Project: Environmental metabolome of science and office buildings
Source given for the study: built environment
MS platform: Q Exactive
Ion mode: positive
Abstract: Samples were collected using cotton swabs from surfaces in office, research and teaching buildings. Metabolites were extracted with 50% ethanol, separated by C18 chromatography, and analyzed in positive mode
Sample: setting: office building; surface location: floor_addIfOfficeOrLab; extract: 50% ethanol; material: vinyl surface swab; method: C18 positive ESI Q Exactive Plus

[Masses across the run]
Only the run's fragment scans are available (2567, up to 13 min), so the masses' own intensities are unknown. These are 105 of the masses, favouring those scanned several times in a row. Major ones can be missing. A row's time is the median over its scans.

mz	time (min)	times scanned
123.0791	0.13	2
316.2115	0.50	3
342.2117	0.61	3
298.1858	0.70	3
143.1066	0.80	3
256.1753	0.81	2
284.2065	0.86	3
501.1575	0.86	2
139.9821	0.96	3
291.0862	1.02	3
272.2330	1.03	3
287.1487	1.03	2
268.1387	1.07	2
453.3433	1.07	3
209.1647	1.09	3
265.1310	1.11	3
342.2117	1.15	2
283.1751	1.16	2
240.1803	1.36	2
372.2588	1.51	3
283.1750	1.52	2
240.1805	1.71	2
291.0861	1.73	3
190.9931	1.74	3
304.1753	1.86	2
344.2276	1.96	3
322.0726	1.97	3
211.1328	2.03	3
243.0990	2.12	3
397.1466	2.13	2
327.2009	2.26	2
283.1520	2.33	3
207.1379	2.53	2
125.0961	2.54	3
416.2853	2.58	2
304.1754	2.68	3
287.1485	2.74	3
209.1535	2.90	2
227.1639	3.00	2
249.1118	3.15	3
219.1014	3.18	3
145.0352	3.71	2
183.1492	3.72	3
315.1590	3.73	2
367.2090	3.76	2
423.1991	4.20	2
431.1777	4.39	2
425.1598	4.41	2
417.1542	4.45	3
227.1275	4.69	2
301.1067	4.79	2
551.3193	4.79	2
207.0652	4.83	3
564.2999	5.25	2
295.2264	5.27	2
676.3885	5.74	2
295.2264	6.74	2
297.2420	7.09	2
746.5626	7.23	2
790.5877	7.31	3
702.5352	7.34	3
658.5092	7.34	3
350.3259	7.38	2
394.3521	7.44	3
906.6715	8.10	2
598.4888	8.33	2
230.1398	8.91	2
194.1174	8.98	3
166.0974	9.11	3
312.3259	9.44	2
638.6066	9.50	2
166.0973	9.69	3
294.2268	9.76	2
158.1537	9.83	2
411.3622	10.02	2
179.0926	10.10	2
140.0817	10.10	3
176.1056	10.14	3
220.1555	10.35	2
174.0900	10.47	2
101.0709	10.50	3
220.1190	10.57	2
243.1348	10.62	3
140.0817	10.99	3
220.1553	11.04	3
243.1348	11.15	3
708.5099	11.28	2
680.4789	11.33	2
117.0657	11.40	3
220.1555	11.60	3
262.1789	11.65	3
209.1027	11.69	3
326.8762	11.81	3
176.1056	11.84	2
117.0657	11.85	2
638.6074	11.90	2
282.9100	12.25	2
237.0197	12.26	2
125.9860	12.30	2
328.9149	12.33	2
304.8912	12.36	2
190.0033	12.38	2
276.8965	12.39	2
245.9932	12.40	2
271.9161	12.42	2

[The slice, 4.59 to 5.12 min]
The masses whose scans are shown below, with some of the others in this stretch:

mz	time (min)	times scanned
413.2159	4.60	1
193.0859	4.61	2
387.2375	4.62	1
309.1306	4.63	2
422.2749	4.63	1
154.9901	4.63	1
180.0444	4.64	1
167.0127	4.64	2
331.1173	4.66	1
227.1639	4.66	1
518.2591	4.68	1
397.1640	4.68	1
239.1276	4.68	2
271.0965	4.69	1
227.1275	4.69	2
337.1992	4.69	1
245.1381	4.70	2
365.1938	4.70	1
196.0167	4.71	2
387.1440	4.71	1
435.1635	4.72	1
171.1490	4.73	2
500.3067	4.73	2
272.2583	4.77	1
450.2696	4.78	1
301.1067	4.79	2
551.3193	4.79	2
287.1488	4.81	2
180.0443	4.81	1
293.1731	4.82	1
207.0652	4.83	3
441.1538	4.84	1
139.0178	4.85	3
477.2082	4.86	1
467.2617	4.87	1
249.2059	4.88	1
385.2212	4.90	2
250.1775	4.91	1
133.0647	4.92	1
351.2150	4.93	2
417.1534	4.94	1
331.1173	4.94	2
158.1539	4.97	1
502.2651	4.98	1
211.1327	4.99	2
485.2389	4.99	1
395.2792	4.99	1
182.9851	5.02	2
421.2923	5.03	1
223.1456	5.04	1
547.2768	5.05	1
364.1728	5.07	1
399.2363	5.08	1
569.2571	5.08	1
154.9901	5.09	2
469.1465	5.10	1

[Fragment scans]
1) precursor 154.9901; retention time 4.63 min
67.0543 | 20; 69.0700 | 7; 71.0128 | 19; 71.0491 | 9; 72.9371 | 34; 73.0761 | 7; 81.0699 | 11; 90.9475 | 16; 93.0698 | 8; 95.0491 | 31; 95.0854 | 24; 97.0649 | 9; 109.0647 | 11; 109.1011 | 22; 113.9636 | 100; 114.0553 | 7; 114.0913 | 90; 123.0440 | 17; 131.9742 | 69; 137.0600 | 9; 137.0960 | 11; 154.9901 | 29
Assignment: Probably not a sample metabolite as such: iron adduct ion, FeC4H7N2O+. A better scan would help confirm this. Confidence 0.93.

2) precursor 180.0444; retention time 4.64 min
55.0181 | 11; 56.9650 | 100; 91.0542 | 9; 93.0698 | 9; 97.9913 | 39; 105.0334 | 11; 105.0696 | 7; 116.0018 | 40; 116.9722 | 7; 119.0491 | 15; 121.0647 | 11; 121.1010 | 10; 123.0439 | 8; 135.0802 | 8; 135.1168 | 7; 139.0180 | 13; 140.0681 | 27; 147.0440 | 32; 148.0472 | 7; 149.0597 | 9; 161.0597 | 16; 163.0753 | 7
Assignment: Probably not a sample metabolite as such: calcium adduct ion, CaC6H10N3O+. A better scan would help confirm this. Confidence 0.92.

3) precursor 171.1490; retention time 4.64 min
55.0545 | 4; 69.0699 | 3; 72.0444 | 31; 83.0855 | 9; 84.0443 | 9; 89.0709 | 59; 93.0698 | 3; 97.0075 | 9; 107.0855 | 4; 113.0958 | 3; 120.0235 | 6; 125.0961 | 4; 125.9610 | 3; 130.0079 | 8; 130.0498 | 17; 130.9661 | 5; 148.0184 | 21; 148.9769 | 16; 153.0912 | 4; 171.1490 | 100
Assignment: C9H19N2O+; most likely C9H18N2O as [M+H]+. No structure assigned. Confidence 0.89.
Peaks: 55.0545 C4H7+; 69.0699 C5H9+; 72.0444 C3H6NO+; 83.0855 C6H11+; 84.0443 C4H6NO+; 89.0709 C3H9N2O+; 93.0698 C7H9+; 107.0855 C8H11+; 113.0958 C7H13O+; 125.0961 C8H13O+; 171.1490 C9H19N2O+ (precursor)
Candidates for C9H18N2O [M+H]+, with the chance of each: 3-Cyclohexyl-1,1-dimethylurea, CN(C)C(=O)NC1CCCCC1 (0.14); other (0.86)

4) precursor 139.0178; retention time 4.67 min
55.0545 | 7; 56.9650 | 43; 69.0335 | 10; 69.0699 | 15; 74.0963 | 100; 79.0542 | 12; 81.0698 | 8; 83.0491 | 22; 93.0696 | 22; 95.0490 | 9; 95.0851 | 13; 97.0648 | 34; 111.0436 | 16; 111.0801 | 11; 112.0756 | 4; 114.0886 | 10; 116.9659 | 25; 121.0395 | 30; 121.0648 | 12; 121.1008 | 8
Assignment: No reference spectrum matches. No formula scored well. By mass alone: 55.0545 C4H7+.

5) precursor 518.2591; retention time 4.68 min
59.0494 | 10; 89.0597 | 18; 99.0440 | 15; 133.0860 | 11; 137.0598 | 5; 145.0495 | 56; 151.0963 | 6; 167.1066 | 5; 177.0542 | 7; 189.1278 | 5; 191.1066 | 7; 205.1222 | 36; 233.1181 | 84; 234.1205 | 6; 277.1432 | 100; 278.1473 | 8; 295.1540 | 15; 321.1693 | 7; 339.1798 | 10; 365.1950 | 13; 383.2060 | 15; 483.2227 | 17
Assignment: Ion formula probably C24H40NO11+. This ion alone may not settle the call. Confidence 0.81.
Peaks: 59.0494 C3H7O+; 89.0597 C4H9O2+; 99.0440 C5H7O2+; 133.0860 C6H13O3+; 137.0598 C8H9O2+; 145.0495 C6H9O4+; 151.0963 C6H15O4+; 167.1066 C10H15O2+; 177.0542 C10H9O3+; 189.1278 C13H17O+; 191.1066 C12H15O2+; 205.1222 C13H17O2+; 277.1432 C16H21O4+; 295.1540 C16H23O5+; 321.1693 C18H25O5+; 339.1798 C18H27O6+; 365.1950 C20H29O6+; 383.2060 C20H31O7+; 483.2227 C24H35O10+

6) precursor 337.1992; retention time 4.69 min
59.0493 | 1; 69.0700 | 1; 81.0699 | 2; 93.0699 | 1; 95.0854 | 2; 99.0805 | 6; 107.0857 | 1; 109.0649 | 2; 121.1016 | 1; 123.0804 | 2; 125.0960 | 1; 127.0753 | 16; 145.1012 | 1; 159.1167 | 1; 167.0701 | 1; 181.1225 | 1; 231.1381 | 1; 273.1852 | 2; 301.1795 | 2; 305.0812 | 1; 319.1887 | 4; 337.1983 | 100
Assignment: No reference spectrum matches. Formula candidates: C17H30NaO5+ 0.18. Mass differences fit H2O to 319.1887. By mass alone: 167.0701 C9H11O3+, 159.1167 C12H15+, 145.1012 C11H13+, 127.0753 C7H11O2+, 125.0960 C8H13O+, 123.0804 C8H11O+, 121.1016 C9H13+, 109.0649 C7H9O+, 107.0857 C8H11+, 99.0805 C6H11O+, 95.0854 C7H11+, 93.0699 C7H9+, 81.0699 C6H9+, 69.0700 C5H9+, 59.0493 C3H7O+.

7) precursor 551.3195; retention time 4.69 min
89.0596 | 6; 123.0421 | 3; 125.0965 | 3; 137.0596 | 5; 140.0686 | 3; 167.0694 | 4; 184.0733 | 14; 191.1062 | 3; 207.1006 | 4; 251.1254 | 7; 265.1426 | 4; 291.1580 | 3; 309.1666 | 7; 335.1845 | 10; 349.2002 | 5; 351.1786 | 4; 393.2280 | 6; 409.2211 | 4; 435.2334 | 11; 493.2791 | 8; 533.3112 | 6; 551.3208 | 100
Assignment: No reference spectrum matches. No formula scored well. By mass alone: 137.0596 C8H9O2+, 125.0965 C8H13O+, 89.0596 C4H9O2+.

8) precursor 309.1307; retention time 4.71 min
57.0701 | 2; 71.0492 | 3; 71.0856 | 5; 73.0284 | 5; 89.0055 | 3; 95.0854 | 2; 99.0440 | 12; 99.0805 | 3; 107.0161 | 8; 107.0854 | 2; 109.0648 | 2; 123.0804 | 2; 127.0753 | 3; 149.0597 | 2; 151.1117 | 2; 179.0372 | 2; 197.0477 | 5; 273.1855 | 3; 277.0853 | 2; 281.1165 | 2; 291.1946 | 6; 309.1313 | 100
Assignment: Tentatively C=C(C)C(=O)OCCOCCOCCOC(=O)C(=C)C (C14H22O6, [M+Na]+). This ion alone may not settle the call. Confidence 0.62.
Peaks: 57.0701 C4H9+; 71.0492 C4H7O+; 71.0856 C5H11+; 73.0284 C3H5O2+; 95.0854 C7H11+; 99.0440 C5H7O2+; 99.0805 C6H11O+; 107.0854 C8H11+; 109.0648 C7H9O+; 123.0804 C8H11O+; 127.0753 C7H11O2+; 149.0597 C9H9O2+; 151.1117 C10H15O+; 309.1313 C14H22NaO6+ (precursor)

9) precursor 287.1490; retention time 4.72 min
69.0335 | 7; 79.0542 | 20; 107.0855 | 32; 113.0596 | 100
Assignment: Tentatively C=C(C)C(=O)OCCOCCOCCOC(=O)C(=C)C (C14H22O6, [M+H]+). Confidence 0.66.
Peaks: 69.0335 C4H5O+; 79.0542 C6H7+; 107.0855 C8H11+; 113.0596 C6H9O2+
Candidates for C14H22O6 [M+H]+, with the chance of each: C=C(C)C(=O)OCCOCCOCCOC(=O)C(=C)C (0.66); other (0.34)

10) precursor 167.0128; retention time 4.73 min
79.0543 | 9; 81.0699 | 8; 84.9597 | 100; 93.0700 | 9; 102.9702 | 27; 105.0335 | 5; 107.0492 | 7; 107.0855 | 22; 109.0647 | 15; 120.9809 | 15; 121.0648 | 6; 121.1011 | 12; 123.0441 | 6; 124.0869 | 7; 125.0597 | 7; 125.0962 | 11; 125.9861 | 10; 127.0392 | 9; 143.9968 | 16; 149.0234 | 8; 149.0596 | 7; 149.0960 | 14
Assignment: Probably not a sample metabolite as such: calcium adduct ion, CaC5H7N2O2+. Confidence 0.54.

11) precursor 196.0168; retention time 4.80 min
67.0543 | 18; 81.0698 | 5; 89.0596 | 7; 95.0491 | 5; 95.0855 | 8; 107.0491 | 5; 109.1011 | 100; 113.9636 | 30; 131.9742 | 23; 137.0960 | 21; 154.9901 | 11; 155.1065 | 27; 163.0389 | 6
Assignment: Probably not a sample metabolite as such: iron adduct ion, FeC6H10N3O+. A better scan would help confirm this. Confidence 0.72.

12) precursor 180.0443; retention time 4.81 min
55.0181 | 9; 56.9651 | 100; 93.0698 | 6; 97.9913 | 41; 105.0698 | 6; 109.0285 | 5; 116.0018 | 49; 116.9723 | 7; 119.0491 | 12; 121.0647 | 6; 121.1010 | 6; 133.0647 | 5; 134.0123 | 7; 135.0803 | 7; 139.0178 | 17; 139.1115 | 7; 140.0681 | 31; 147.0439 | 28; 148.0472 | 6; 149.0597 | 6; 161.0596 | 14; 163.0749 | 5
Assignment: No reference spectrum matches. No formula scored well. By mass alone: 105.0698 C8H9+, 55.0181 C3H3O+.

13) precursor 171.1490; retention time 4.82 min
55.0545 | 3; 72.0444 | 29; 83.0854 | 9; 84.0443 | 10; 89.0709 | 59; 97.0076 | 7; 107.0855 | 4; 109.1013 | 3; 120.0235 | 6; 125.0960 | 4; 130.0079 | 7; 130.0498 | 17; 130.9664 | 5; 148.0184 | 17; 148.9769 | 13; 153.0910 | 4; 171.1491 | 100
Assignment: C9H19N2O+; most likely C9H18N2O as [M+H]+. No structure assigned. Confidence 0.89.
Peaks: 55.0545 C4H7+; 72.0444 C3H6NO+; 83.0854 C6H11+; 84.0443 C4H6NO+; 89.0709 C3H9N2O+; 107.0855 C8H11+; 109.1013 C8H13+; 125.0960 C8H13O+; 171.1491 C9H19N2O+ (precursor)
Candidates for C9H18N2O [M+H]+, with the chance of each: 3-Cyclohexyl-1,1-dimethylurea, CN(C)C(=O)NC1CCCCC1 (0.14); other (0.86)

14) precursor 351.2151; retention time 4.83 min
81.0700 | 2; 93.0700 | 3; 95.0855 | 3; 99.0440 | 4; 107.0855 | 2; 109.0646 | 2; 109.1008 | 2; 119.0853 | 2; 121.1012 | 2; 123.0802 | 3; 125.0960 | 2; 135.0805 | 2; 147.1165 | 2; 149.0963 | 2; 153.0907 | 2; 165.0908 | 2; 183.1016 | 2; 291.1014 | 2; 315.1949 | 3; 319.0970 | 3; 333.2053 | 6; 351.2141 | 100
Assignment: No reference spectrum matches. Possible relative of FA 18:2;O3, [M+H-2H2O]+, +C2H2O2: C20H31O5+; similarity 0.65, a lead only. No formula scored well. Mass differences fit H2O to 333.2053, 2 H2O to 315.1949. By mass alone: 165.0908 C10H13O2+, 149.0963 C10H13O+, 147.1165 C11H15+, 135.0805 C9H11O+, 125.0960 C8H13O+, 123.0802 C8H11O+, 121.1012 C9H13+, 119.0853 C9H11+, 109.1008 C8H13+, 109.0646 C7H9O+, 107.0855 C8H11+, 99.0440 C5H7O2+, 95.0855 C7H11+, 93.0700 C7H9+, 81.0700 C6H9+.

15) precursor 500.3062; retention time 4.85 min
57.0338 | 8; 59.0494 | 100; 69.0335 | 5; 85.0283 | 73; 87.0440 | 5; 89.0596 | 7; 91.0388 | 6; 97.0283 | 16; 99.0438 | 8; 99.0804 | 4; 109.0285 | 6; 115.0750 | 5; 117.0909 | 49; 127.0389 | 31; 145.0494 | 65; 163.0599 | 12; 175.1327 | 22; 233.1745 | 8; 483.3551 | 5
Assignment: C22H46NO11+; most likely C22H42O11 as [M+NH4]+. No structure assigned. Confidence 0.95.
Peaks: 57.0338 C3H5O+; 59.0494 C3H7O+; 69.0335 C4H5O+; 85.0283 C4H5O2+; 87.0440 C4H7O2+; 89.0596 C4H9O2+; 91.0388 C3H7O3+; 97.0283 C5H5O2+; 99.0438 C5H7O2+; 99.0804 C6H11O+; 109.0285 C6H5O2+; 115.0750 C6H11O2+; 117.0909 C6H13O2+; 127.0389 C6H7O3+; 145.0494 C6H9O4+; 163.0599 C6H11O5+; 175.1327 C9H19O3+; 233.1745 C12H25O4+

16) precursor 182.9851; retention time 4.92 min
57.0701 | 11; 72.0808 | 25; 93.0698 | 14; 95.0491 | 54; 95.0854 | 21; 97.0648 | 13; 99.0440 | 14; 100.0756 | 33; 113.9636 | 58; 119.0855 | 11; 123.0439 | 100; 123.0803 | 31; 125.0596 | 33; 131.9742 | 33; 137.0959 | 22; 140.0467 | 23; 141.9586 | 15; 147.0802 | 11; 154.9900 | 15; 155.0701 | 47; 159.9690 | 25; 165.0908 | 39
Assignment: Probably not a sample metabolite as such: iron adduct ion, FeC5H7N2O2+. A better scan would help confirm this. Confidence 0.92.

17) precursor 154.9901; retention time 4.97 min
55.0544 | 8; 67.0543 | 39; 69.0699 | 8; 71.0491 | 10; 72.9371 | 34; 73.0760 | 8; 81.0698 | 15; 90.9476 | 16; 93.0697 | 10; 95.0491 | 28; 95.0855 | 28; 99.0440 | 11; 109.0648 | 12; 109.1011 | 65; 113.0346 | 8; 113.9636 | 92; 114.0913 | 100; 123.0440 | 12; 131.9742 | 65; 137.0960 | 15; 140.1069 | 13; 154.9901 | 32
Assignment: Probably not a sample metabolite as such: iron adduct ion, FeC4H7N2O+. A better scan would help confirm this. Confidence 0.93.

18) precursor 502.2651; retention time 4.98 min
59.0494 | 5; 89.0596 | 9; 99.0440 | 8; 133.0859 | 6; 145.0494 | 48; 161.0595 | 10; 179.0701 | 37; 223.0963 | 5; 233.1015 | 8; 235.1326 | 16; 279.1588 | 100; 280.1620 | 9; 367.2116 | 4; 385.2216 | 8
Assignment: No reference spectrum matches. Formula candidates: C24H40NO10+ 0.52. If right, neutral C24H36O10, [M+NH4]+. If C24H40NO10+: peaks explained: 385.2216 C20H33O7+, 367.2116 C20H31O6+, 279.1588 C16H23O4+, 235.1326 C14H19O3+, 233.1015 C10H17O6+, 223.0963 C12H15O4+, 179.0701 C10H11O3+, 161.0595 C10H9O2+, 145.0494 C6H9O4+, 133.0859 C6H13O3+, 99.0440 C5H7O2+, 89.0596 C4H9O2+, 59.0494 C3H7O+.

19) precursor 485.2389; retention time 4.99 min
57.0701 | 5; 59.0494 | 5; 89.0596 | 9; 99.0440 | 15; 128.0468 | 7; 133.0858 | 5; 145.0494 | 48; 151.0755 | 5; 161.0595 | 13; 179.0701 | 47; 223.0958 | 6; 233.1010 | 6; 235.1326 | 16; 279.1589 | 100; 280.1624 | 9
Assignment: Ion formula probably C24H37O10+. This spectrum alone may not be enough to confirm it. Confidence 0.50.
Peaks: 57.0701 C4H9+; 59.0494 C3H7O+; 89.0596 C4H9O2+; 99.0440 C5H7O2+; 133.0858 C6H13O3+; 145.0494 C6H9O4+; 151.0755 C9H11O2+; 161.0595 C10H9O2+; 179.0701 C10H11O3+; 223.0958 C12H15O4+; 233.1010 C10H17O6+; 235.1326 C14H19O3+; 279.1589 C16H23O4+

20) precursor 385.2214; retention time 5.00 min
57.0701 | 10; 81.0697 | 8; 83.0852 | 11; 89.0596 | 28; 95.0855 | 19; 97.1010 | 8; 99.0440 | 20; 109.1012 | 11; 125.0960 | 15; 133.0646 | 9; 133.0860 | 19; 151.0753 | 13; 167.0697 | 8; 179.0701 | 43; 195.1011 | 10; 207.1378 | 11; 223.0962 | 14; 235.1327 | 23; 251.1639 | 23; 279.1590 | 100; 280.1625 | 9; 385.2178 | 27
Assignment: Ion formula probably C20H33O7+. Confidence 0.63.
Peaks: 57.0701 C4H9+; 81.0697 C6H9+; 83.0852 C6H11+; 89.0596 C4H9O2+; 95.0855 C7H11+; 97.1010 C7H13+; 99.0440 C5H7O2+; 109.1012 C8H13+; 125.0960 C8H13O+; 133.0646 C9H9O+; 133.0860 C6H13O3+; 151.0753 C9H11O2+; 167.0697 C9H11O3+; 179.0701 C10H11O3+; 195.1011 C11H15O3+; 207.1378 C13H19O2+; 223.0962 C12H15O4+; 235.1327 C14H19O3+; 251.1639 C15H23O3+; 279.1590 C16H23O4+; 385.2178 C20H33O7+ (precursor)
Candidates for C20H32O7 [M+H]+, with the chance of each: CC(C)(C)C1=C(O)C(=O)C(C(C)(C)C)=C(OCCOCCOCCO)C1=O (0.20); other (0.80)

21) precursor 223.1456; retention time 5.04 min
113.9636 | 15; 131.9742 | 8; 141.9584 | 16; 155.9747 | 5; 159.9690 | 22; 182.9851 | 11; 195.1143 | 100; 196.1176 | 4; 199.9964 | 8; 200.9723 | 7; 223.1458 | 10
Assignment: C10H24O3P+; most likely C10H23O3P as [M+H]+. No structure assigned. Confidence 0.97.
Peaks: 195.1143 C8H20O3P+; 223.1458 C10H24O3P+ (precursor)

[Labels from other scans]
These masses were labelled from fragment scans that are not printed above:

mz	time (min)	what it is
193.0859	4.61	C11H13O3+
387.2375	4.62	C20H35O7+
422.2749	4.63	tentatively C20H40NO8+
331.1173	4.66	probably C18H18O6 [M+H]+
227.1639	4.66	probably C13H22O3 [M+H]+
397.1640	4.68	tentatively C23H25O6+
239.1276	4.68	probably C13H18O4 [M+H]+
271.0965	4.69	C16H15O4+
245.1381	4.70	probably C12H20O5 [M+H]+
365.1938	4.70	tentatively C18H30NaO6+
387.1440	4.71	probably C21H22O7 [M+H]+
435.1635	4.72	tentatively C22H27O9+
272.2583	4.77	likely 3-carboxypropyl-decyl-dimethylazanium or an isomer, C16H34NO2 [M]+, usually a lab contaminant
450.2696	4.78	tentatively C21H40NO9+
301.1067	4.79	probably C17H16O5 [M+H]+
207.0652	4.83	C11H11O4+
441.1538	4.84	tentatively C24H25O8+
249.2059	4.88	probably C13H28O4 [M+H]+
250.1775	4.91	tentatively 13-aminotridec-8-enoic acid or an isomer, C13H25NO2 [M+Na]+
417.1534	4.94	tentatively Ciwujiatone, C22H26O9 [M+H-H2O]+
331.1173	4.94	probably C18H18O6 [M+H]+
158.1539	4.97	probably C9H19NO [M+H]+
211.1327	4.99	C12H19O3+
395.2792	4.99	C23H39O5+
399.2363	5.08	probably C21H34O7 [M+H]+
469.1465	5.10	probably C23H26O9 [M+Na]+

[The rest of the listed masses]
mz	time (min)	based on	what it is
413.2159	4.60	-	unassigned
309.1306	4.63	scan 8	tentatively C=C(C)C(=O)OCCOCCOCCOC(=O)C(=C)C, C14H22O6 [M+Na]+, usually a lab contaminant
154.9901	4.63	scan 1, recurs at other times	probably an iron adduct ion (perhaps background, or a peak's tail)
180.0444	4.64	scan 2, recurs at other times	probably a calcium adduct ion (perhaps background, or a peak's tail)
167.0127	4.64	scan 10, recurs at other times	probably a calcium adduct ion (perhaps background, or a peak's tail)
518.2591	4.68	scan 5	tentatively C24H40NO11+
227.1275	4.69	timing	probably [M+H-H2O]+ of the molecule that gives 245.1381 (C12H20O5)
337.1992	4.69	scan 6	unassigned
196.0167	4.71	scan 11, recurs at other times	probably an iron adduct ion (perhaps background, or a peak's tail)
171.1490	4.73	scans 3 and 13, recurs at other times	probably C9H18N2O [M+H]+ (perhaps background, or a peak's tail)
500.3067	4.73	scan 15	probably C22H42O11 [M+NH4]+
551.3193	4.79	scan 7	unassigned
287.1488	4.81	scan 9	tentatively C=C(C)C(=O)OCCOCCOCCOC(=O)C(=C)C, C14H22O6 [M+H]+, usually a lab contaminant
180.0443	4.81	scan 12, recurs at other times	unassigned (perhaps background, or a peak's tail)
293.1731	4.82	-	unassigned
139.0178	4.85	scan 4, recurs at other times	unassigned (perhaps background, or a peak's tail)
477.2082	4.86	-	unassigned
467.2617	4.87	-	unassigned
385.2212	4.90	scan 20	tentatively C20H33O7+
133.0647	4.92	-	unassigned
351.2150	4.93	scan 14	unassigned
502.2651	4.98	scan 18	unassigned
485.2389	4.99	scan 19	tentatively C24H37O10+
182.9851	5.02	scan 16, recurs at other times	probably an iron adduct ion (perhaps background, or a peak's tail)
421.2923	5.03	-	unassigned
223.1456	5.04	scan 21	probably C10H23O3P [M+H]+
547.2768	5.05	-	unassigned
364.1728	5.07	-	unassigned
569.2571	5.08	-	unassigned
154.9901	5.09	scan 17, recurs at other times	probably an iron adduct ion (perhaps background, or a peak's tail)

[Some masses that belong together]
- At 4.70 min, 2 masses probably come from one molecule, C12H20O5: 245.1381 [M+H]+ and 227.1275 [M+H-H2O]+.